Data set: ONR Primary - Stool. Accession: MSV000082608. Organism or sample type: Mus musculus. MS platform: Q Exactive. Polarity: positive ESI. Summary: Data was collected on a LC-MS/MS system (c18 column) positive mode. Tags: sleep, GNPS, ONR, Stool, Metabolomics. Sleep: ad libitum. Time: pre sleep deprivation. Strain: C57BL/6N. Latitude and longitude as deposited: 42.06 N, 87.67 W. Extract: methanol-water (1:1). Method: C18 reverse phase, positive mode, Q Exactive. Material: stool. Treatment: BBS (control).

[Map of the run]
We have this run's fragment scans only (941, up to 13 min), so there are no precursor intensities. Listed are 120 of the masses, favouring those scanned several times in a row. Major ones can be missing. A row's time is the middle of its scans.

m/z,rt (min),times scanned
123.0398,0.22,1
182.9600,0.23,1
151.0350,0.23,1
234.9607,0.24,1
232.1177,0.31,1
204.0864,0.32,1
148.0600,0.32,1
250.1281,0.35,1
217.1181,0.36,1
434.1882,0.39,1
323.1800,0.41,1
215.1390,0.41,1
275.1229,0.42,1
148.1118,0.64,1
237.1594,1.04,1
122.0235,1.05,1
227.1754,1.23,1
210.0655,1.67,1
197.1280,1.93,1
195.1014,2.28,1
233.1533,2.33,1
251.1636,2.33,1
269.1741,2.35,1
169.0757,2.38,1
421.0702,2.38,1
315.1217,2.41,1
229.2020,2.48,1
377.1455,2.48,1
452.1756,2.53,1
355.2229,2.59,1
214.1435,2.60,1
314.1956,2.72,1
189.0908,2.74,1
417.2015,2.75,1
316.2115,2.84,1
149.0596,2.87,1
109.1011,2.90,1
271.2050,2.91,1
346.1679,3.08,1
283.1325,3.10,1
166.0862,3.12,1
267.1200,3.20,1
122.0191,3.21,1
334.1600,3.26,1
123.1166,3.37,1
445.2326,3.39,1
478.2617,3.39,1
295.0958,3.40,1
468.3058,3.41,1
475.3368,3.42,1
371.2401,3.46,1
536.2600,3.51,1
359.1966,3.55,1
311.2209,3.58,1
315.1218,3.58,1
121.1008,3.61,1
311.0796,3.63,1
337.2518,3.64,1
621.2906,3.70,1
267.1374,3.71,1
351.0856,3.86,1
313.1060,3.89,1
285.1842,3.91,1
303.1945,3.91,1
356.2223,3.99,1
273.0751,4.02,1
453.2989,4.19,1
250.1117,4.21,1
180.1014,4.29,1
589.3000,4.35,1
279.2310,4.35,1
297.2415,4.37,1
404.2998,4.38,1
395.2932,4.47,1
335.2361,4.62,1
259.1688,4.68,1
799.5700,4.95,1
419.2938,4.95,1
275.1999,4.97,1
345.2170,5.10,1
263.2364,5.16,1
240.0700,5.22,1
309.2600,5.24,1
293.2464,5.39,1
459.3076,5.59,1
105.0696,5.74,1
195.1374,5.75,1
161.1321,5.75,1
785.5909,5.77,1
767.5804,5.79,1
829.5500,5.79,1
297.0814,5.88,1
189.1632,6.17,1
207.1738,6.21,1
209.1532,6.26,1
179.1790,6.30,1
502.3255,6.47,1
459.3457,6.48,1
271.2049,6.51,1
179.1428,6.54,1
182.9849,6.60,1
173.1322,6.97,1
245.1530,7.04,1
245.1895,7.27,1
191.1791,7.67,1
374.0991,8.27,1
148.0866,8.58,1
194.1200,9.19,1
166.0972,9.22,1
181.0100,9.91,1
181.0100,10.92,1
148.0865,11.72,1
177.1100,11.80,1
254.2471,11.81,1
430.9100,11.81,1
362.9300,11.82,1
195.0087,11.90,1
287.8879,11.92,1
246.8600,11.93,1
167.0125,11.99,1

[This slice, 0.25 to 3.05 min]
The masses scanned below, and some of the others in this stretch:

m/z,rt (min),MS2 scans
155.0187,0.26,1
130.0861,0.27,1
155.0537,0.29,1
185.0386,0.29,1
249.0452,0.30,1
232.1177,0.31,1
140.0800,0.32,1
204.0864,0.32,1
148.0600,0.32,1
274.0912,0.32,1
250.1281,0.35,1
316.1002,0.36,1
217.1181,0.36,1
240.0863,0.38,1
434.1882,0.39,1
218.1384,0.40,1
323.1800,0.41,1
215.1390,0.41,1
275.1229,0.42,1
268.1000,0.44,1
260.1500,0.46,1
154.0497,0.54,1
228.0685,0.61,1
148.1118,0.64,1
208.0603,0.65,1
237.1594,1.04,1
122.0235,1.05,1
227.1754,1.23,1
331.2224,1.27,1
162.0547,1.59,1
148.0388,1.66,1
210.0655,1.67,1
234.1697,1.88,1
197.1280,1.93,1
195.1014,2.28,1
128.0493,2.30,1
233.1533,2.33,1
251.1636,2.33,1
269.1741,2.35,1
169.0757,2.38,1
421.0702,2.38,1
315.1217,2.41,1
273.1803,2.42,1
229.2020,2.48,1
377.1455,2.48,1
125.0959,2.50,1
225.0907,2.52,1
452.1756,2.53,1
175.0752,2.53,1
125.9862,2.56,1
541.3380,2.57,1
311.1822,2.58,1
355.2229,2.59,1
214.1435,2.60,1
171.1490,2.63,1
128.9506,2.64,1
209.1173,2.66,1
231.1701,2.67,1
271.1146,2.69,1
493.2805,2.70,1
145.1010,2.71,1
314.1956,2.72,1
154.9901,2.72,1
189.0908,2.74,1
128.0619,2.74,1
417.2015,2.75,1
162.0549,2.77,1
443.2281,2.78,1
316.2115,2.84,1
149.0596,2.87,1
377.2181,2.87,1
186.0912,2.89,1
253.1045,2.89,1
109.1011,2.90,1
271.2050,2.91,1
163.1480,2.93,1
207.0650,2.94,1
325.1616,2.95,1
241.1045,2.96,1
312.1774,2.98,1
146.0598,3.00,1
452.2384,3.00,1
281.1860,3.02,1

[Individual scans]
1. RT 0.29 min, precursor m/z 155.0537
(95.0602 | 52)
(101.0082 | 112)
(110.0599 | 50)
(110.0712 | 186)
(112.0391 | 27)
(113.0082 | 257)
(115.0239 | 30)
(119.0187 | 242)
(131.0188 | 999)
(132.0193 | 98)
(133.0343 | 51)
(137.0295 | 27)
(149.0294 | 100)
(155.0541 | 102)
Best ion formula, uncertain: C3H8N4NaO2+. Much of the strong signal is not assigned to this ion.

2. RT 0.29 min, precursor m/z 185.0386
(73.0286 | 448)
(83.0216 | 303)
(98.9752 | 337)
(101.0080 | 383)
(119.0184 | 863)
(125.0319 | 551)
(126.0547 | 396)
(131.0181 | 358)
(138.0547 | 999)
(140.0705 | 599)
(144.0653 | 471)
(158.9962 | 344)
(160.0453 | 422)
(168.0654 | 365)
Fragments with one fitting formula: 138.0547 C7H8NO2+, 126.0547 C6H8NO2+, 73.0286 C3H5O2+. Formula: undetermined. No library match.

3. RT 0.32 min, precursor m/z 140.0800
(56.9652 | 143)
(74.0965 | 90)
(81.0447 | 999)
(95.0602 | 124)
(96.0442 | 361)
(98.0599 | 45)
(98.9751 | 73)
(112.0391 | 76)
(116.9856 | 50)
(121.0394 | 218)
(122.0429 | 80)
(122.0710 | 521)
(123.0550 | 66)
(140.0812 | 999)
Likely formula C6H9N3O ([M+H]+, ion C6H10N3O+).

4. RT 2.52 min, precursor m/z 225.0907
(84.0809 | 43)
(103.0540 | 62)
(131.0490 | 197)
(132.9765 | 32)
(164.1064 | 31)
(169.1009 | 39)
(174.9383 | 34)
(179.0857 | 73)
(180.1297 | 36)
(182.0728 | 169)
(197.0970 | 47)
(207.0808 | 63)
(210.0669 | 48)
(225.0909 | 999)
Losses from the precursor: H2O to 207.0808, CO to 197.0970, CH2O2 to 179.0857. Fragments with one fitting formula: 169.1009 C13H13+, 103.0540 C8H7+, 84.0809 C5H10N+. Formula: undetermined. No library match.

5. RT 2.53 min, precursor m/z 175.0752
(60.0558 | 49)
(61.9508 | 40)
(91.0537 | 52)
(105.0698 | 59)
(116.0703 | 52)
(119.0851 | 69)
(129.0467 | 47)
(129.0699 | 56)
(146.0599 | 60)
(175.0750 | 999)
Losses from the precursor: CH2O2 to 129.0699. The ion is C11H11O2+.

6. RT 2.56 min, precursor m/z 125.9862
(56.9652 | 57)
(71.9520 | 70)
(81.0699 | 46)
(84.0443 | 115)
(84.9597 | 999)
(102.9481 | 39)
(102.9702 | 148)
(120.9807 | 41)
Likely calcium adduct ion: CaC3H4NO2+.

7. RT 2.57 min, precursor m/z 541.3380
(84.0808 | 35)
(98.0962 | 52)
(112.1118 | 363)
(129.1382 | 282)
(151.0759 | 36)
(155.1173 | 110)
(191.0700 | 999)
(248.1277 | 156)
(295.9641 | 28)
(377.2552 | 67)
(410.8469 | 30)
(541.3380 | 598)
Fragments: 191.0700 C11H11O3+, 112.1118 C7H14N+. Likely formula C30H44N4O5 ([M+H]+, ion C30H45N4O5+).

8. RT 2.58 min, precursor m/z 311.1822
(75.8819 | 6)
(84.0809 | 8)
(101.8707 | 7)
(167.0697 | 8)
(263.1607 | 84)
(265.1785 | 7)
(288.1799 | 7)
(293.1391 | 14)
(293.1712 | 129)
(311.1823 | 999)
Losses from the precursor: H2O to 293.1712. Fragments: 293.1712 C15H26NaO4+, 263.1607 C14H24NaO3+, 167.0697 C9H11O3+. Best ion formula, uncertain: C15H28NaO5+.

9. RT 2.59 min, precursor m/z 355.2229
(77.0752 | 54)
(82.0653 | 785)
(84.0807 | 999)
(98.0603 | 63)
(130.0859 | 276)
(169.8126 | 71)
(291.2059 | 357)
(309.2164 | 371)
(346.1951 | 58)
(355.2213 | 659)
Best ion formula, uncertain: C18H31N2O5+. This scan alone may not settle the call.

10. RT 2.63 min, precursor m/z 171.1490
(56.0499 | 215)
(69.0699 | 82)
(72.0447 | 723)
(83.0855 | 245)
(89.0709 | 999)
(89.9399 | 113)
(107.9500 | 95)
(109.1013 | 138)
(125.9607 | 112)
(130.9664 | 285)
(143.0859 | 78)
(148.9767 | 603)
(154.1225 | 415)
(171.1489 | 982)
Losses from the precursor: NH3 to 154.1225. Fragments: 154.1225 C9H16NO+, 109.1013 C8H13+, 89.0709 C3H9N2O+, 83.0855 C6H11+, 72.0447 C3H6NO+, 56.0499 C3H6N+. Likely formula C9H18N2O ([M+H]+, ion C9H19N2O+).
Structure candidates for C9H18N2O [M+H]+, most likely first:
  3-Cyclohexyl-1,1-dimethylurea, CN(C)C(=O)NC1CCCCC1 0.24
  none of these 0.76

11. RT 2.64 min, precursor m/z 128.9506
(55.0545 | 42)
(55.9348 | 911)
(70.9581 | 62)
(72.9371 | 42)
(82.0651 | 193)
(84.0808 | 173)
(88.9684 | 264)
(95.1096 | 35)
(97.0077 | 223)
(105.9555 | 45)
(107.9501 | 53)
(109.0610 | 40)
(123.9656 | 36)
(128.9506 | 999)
Reads as inorganic or metal-containing ion.

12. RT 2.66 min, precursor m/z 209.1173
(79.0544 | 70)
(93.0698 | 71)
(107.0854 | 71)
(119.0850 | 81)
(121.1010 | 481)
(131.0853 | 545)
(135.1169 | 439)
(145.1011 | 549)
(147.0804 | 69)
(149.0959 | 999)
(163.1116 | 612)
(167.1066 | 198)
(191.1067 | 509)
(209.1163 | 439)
Losses from the precursor: H2O to 191.1067, CH2O2 to 163.1116, C2H4O2 to 149.0959, CH2O2 + H2O to 145.1011. Peaks explained: 163.1116 C11H15O+, 149.0959 C10H13O+, 145.1011 C11H13+. Tentatively 12-hydroxyjasmonic acid, O=C(O)CC1CCC(=O)C1CC=CCCO or a related isomer (C12H18O4, [M+H-H2O]+).
Structure candidates for C12H18O4 [M+H-H2O]+, most likely first:
  12-hydroxyjasmonic acid, O=C(O)CC1CCC(=O)C1CC=CCCO 0.22
  4'-hydroxyjasmonic acid, CC(O)C=CCC1C(=O)CCC1CC(=O)O 0.06
  none of these 0.72

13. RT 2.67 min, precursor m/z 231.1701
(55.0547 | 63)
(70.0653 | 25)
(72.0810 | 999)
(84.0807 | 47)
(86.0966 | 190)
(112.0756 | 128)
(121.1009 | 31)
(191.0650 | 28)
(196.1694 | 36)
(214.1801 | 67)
Likely formula C11H22N2O3 ([M+H]+, ion C11H23N2O3+). Class: Carboxylic acids and derivatives.
Structure candidates for C11H22N2O3 [M+H]+, most likely first:
  Valylleucine, CC(C)CC(NC(=O)C(N)C(C)C)C(=O)O 0.12
  ValylIsoleucine, CCC(C)C(NC(=O)C(N)C(C)C)C(=O)O 0.07
  none of these 0.81

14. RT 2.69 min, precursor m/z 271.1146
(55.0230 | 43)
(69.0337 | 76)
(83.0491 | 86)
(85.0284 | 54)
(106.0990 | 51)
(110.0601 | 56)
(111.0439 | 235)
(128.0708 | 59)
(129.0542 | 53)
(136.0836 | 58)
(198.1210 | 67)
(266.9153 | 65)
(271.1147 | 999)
Best ion formula, uncertain: C11H20NaO6+.

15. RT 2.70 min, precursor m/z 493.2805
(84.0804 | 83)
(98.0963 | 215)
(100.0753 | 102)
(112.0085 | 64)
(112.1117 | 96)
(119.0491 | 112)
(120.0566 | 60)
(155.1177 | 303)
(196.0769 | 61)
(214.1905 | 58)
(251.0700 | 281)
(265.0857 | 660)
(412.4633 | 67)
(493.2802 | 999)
Tentatively O=C1C2c3cc(ccc3OC2c2ccc(O)cc2)C2CC(O)=NCCCN1CCCCNCCCN2 or a related isomer (C28H36N4O4, [M+H]+).
Structure candidates for C28H36N4O4 [M+H]+, most likely first:
  O=C1C2c3cc(ccc3OC2c2ccc(O)cc2)C2CC(O)=NCCCN1CCCCNCCCN2 0.35
  O=C1CC2NCCCNCCCCN(CCCN1)C(=O)C=Cc1ccc(O)c(c1)Oc1ccc2cc1 0.12
  O=C1CC2NCCCNCCCCN(CCCN1)C(=O)C1c3c(cccc32)OC1c1ccc(O)cc1 0.11
  O=C1CC2NCCCCNCCCN(CCCN1)C(=O)C1c3cc2ccc3OC1c1ccc(O)cc1 0.06
  none of these 0.36

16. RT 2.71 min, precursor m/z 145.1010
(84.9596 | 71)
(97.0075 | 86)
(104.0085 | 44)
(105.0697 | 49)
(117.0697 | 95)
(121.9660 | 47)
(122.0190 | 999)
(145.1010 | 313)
Best ion formula, uncertain: C11H13+. May be an in-source fragment. Much of the strong signal is not assigned to this ion.

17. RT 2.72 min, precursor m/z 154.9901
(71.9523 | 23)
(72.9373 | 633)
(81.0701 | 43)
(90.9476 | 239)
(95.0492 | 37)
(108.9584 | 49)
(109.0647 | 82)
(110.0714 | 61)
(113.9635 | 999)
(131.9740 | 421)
Reads as inorganic or metal-containing ion.

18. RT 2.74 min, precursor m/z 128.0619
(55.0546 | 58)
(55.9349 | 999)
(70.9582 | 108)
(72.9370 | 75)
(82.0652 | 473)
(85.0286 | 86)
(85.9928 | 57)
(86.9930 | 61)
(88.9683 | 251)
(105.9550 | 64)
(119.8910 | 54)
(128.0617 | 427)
Reads as inorganic or metal-containing ion. This scan alone may not settle the call.

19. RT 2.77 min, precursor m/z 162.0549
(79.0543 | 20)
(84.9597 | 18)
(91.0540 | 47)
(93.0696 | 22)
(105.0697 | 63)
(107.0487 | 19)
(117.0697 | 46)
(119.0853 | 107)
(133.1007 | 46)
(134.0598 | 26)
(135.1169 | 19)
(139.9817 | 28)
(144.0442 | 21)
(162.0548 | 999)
Losses from the precursor: H2O to 144.0442, CO to 134.0598. Likely formula C9H7NO2 ([M+H]+, ion C9H8NO2+).

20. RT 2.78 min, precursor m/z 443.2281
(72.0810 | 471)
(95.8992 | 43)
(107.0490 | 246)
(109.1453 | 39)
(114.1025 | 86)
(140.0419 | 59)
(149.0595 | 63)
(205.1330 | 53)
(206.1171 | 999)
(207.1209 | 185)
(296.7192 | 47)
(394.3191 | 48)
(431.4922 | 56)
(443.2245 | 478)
Fragments with one fitting formula: 114.1025 C5H12N3+, 107.0490 C7H7O+, 72.0810 C4H10N+. Candidate ion formulas, none certain: C23H31N4O5+ 0.44. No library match.

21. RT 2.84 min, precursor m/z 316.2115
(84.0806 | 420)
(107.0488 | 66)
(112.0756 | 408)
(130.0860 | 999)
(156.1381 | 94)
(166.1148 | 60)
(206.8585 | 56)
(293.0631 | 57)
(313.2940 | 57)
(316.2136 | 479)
Likely formula C16H29NO5 ([M+H]+, ion C16H30NO5+).

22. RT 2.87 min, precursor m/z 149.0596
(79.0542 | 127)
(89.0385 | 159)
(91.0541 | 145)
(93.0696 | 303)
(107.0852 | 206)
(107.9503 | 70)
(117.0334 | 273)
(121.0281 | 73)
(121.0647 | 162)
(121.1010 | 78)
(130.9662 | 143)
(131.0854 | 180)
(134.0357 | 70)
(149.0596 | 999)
Losses from the precursor: CO to 121.0647, C2H4 to 121.0281, CH4O to 117.0334, C2H4O2 to 89.0385. Best ion formula, uncertain: C9H9O2+.

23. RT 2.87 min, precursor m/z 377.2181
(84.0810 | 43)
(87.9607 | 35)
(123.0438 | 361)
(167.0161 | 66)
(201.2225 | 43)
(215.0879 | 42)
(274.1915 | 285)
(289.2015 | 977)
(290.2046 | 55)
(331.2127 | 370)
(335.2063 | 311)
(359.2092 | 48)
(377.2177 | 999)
Losses from the precursor: CH2O2 to 331.2127. Fragments with one fitting formula: 123.0438 C7H7O2+. Candidate ion formulas, none certain: C19H29N4O4+ 0.41. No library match.

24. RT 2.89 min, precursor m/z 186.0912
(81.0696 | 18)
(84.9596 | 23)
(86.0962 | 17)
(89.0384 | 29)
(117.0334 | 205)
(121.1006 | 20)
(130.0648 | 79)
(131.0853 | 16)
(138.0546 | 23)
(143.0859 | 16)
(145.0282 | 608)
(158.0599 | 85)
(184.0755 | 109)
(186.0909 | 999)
Losses from the precursor: C2H4 to 158.0599. The ion is C12H12NO+. This scan alone may not settle the call.

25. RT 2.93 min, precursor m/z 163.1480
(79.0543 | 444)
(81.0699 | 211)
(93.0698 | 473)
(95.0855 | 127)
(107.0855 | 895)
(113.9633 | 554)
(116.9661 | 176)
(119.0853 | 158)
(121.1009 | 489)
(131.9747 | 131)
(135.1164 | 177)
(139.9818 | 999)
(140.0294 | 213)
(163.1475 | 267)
Losses from the precursor: C2H4 to 135.1164, C3H6 to 121.1009, C4H8 to 107.0855, C5H8 to 95.0855. The ion is C12H19+.

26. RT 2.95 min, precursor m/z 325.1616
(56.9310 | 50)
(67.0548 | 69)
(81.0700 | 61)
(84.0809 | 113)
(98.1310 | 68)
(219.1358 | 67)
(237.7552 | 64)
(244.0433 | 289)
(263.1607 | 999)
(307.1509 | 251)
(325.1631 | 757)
Losses from the precursor: H2O to 307.1509. Fragments with one fitting formula: 84.0809 C5H10N+, 81.0700 C6H9+, 67.0548 C5H7+. Formula: undetermined. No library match.

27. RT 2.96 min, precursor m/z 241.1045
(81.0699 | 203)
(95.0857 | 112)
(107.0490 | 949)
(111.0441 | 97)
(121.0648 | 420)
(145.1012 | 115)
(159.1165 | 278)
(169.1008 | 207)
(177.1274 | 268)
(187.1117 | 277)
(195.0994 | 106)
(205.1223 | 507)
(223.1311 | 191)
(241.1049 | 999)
Losses from the precursor: CH2O2 to 195.0994. Best ion formula, uncertain: C10H18NaO5+. Another ion of the same compound would help confirm this.

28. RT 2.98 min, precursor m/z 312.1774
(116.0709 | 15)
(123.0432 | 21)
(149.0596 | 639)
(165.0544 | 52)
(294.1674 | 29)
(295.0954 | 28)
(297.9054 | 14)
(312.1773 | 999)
Best ion formula, uncertain: C14H27NNaO5+. Another ion of the same compound would help confirm this.

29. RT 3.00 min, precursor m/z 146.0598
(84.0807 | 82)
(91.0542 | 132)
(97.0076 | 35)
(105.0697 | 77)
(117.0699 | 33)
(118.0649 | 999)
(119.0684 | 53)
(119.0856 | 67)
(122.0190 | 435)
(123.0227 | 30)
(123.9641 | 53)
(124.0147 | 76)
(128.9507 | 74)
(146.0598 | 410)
Losses from the precursor: CO to 118.0649. The ion is C9H8NO+. This scan alone may not settle the call.

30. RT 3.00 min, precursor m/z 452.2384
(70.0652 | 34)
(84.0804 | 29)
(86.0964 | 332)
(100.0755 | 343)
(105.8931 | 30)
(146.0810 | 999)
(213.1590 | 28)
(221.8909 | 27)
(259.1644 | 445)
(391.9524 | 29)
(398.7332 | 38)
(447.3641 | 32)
Assigned ions: 259.1644 C12H23N2O4+, 146.0810 C6H12NO3+, 100.0755 C5H10NO+, 86.0964 C5H12N+. Likely formula C22H33N3O7 ([M+H]+, ion C22H34N3O7+). Class: Carboxylic acids and derivatives.

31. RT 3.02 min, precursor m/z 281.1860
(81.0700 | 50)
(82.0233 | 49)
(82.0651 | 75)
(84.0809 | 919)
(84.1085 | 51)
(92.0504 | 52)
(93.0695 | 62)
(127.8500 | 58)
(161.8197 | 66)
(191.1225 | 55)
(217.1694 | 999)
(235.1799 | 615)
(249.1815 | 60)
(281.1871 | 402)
Losses from the precursor: CH2O2 to 235.1799, CH2O2 + H2O to 217.1694. Best ion formula, uncertain: C15H25N2O3+.

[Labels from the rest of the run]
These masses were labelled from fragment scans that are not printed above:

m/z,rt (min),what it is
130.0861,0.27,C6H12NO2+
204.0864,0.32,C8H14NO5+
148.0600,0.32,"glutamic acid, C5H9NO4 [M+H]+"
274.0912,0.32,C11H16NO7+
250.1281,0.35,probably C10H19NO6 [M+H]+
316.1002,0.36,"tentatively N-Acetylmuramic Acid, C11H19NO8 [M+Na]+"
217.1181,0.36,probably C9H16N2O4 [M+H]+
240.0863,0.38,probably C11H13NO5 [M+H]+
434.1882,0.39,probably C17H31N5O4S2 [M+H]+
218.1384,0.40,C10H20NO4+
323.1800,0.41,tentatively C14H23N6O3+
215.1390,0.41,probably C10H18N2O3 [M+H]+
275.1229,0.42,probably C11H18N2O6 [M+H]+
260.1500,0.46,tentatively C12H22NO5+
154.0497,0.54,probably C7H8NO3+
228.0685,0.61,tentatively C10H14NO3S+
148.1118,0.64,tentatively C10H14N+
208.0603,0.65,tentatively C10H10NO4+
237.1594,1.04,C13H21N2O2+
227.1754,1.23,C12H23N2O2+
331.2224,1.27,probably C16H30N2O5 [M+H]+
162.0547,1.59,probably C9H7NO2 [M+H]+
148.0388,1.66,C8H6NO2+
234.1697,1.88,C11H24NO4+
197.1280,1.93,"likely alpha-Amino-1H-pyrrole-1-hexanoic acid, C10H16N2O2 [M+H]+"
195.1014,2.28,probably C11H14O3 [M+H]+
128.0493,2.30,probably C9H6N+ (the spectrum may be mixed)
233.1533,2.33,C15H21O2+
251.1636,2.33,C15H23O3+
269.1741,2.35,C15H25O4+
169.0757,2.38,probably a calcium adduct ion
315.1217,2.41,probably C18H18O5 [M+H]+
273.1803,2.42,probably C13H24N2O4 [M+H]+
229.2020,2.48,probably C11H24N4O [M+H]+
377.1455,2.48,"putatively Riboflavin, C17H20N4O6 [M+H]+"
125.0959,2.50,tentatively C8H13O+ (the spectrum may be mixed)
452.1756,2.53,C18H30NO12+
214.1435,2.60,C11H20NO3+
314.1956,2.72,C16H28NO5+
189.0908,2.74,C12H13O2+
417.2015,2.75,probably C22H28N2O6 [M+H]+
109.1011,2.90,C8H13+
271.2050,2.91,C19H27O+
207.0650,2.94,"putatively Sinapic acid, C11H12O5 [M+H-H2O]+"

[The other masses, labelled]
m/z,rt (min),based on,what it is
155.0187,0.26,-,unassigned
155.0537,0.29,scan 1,tentatively C3H8N4NaO2+ (the spectrum may be mixed)
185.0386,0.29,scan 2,unassigned
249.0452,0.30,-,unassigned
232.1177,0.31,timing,probably [M+H-H2O]+ of the molecule that gives 250.1281 (C10H19NO6)
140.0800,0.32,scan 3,probably C6H9N3O [M+H]+
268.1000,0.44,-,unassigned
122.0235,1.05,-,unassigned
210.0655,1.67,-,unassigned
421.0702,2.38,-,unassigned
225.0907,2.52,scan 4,unassigned
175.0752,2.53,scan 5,probably C11H11O2+
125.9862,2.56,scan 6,probably a calcium adduct ion
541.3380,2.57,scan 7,probably C30H44N4O5 [M+H]+
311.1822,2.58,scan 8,tentatively C15H28NaO5+
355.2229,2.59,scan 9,tentatively C18H31N2O5+
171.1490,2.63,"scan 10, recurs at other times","probably C9H18N2O [M+H]+ (perhaps background, or a peak's tail)"
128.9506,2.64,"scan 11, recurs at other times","probably an inorganic or metal-containing ion (perhaps background, or a peak's tail)"
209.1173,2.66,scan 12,"tentatively 12-hydroxyjasmonic acid or an isomer, C12H18O4 [M+H-H2O]+"
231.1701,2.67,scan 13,probably C11H22N2O3 [M+H]+
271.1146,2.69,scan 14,tentatively C11H20NaO6+
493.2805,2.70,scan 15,"tentatively O=C1C2c3cc(ccc3OC2c2ccc(O)cc2)C2CC(O)=NCCCN1CCCCNCCCN2 or an isomer, C28H36N4O4 [M+H]+"
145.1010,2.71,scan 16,tentatively C11H13+ (the spectrum may be mixed)
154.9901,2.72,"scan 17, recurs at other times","probably an inorganic or metal-containing ion (perhaps background, or a peak's tail)"
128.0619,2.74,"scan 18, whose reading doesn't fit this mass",unassigned
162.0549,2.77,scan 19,probably C9H7NO2 [M+H]+
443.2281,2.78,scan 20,unassigned
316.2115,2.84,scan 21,probably C16H29NO5 [M+H]+
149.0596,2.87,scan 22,tentatively C9H9O2+
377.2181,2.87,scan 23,unassigned
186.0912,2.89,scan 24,probably C12H12NO+
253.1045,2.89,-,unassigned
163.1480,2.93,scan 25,C12H19+
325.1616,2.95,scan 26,unassigned
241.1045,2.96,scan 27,tentatively C10H18NaO5+
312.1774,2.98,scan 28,tentatively C14H27NNaO5+
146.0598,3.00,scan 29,probably C9H8NO+
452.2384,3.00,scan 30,probably C22H33N3O7 [M+H]+
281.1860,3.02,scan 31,tentatively C15H25N2O3+

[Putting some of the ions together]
- At 0.35 min, 2 masses probably come from one molecule, C10H19NO6: 250.1281 [M+H]+ and 232.1177 [M+H-H2O]+.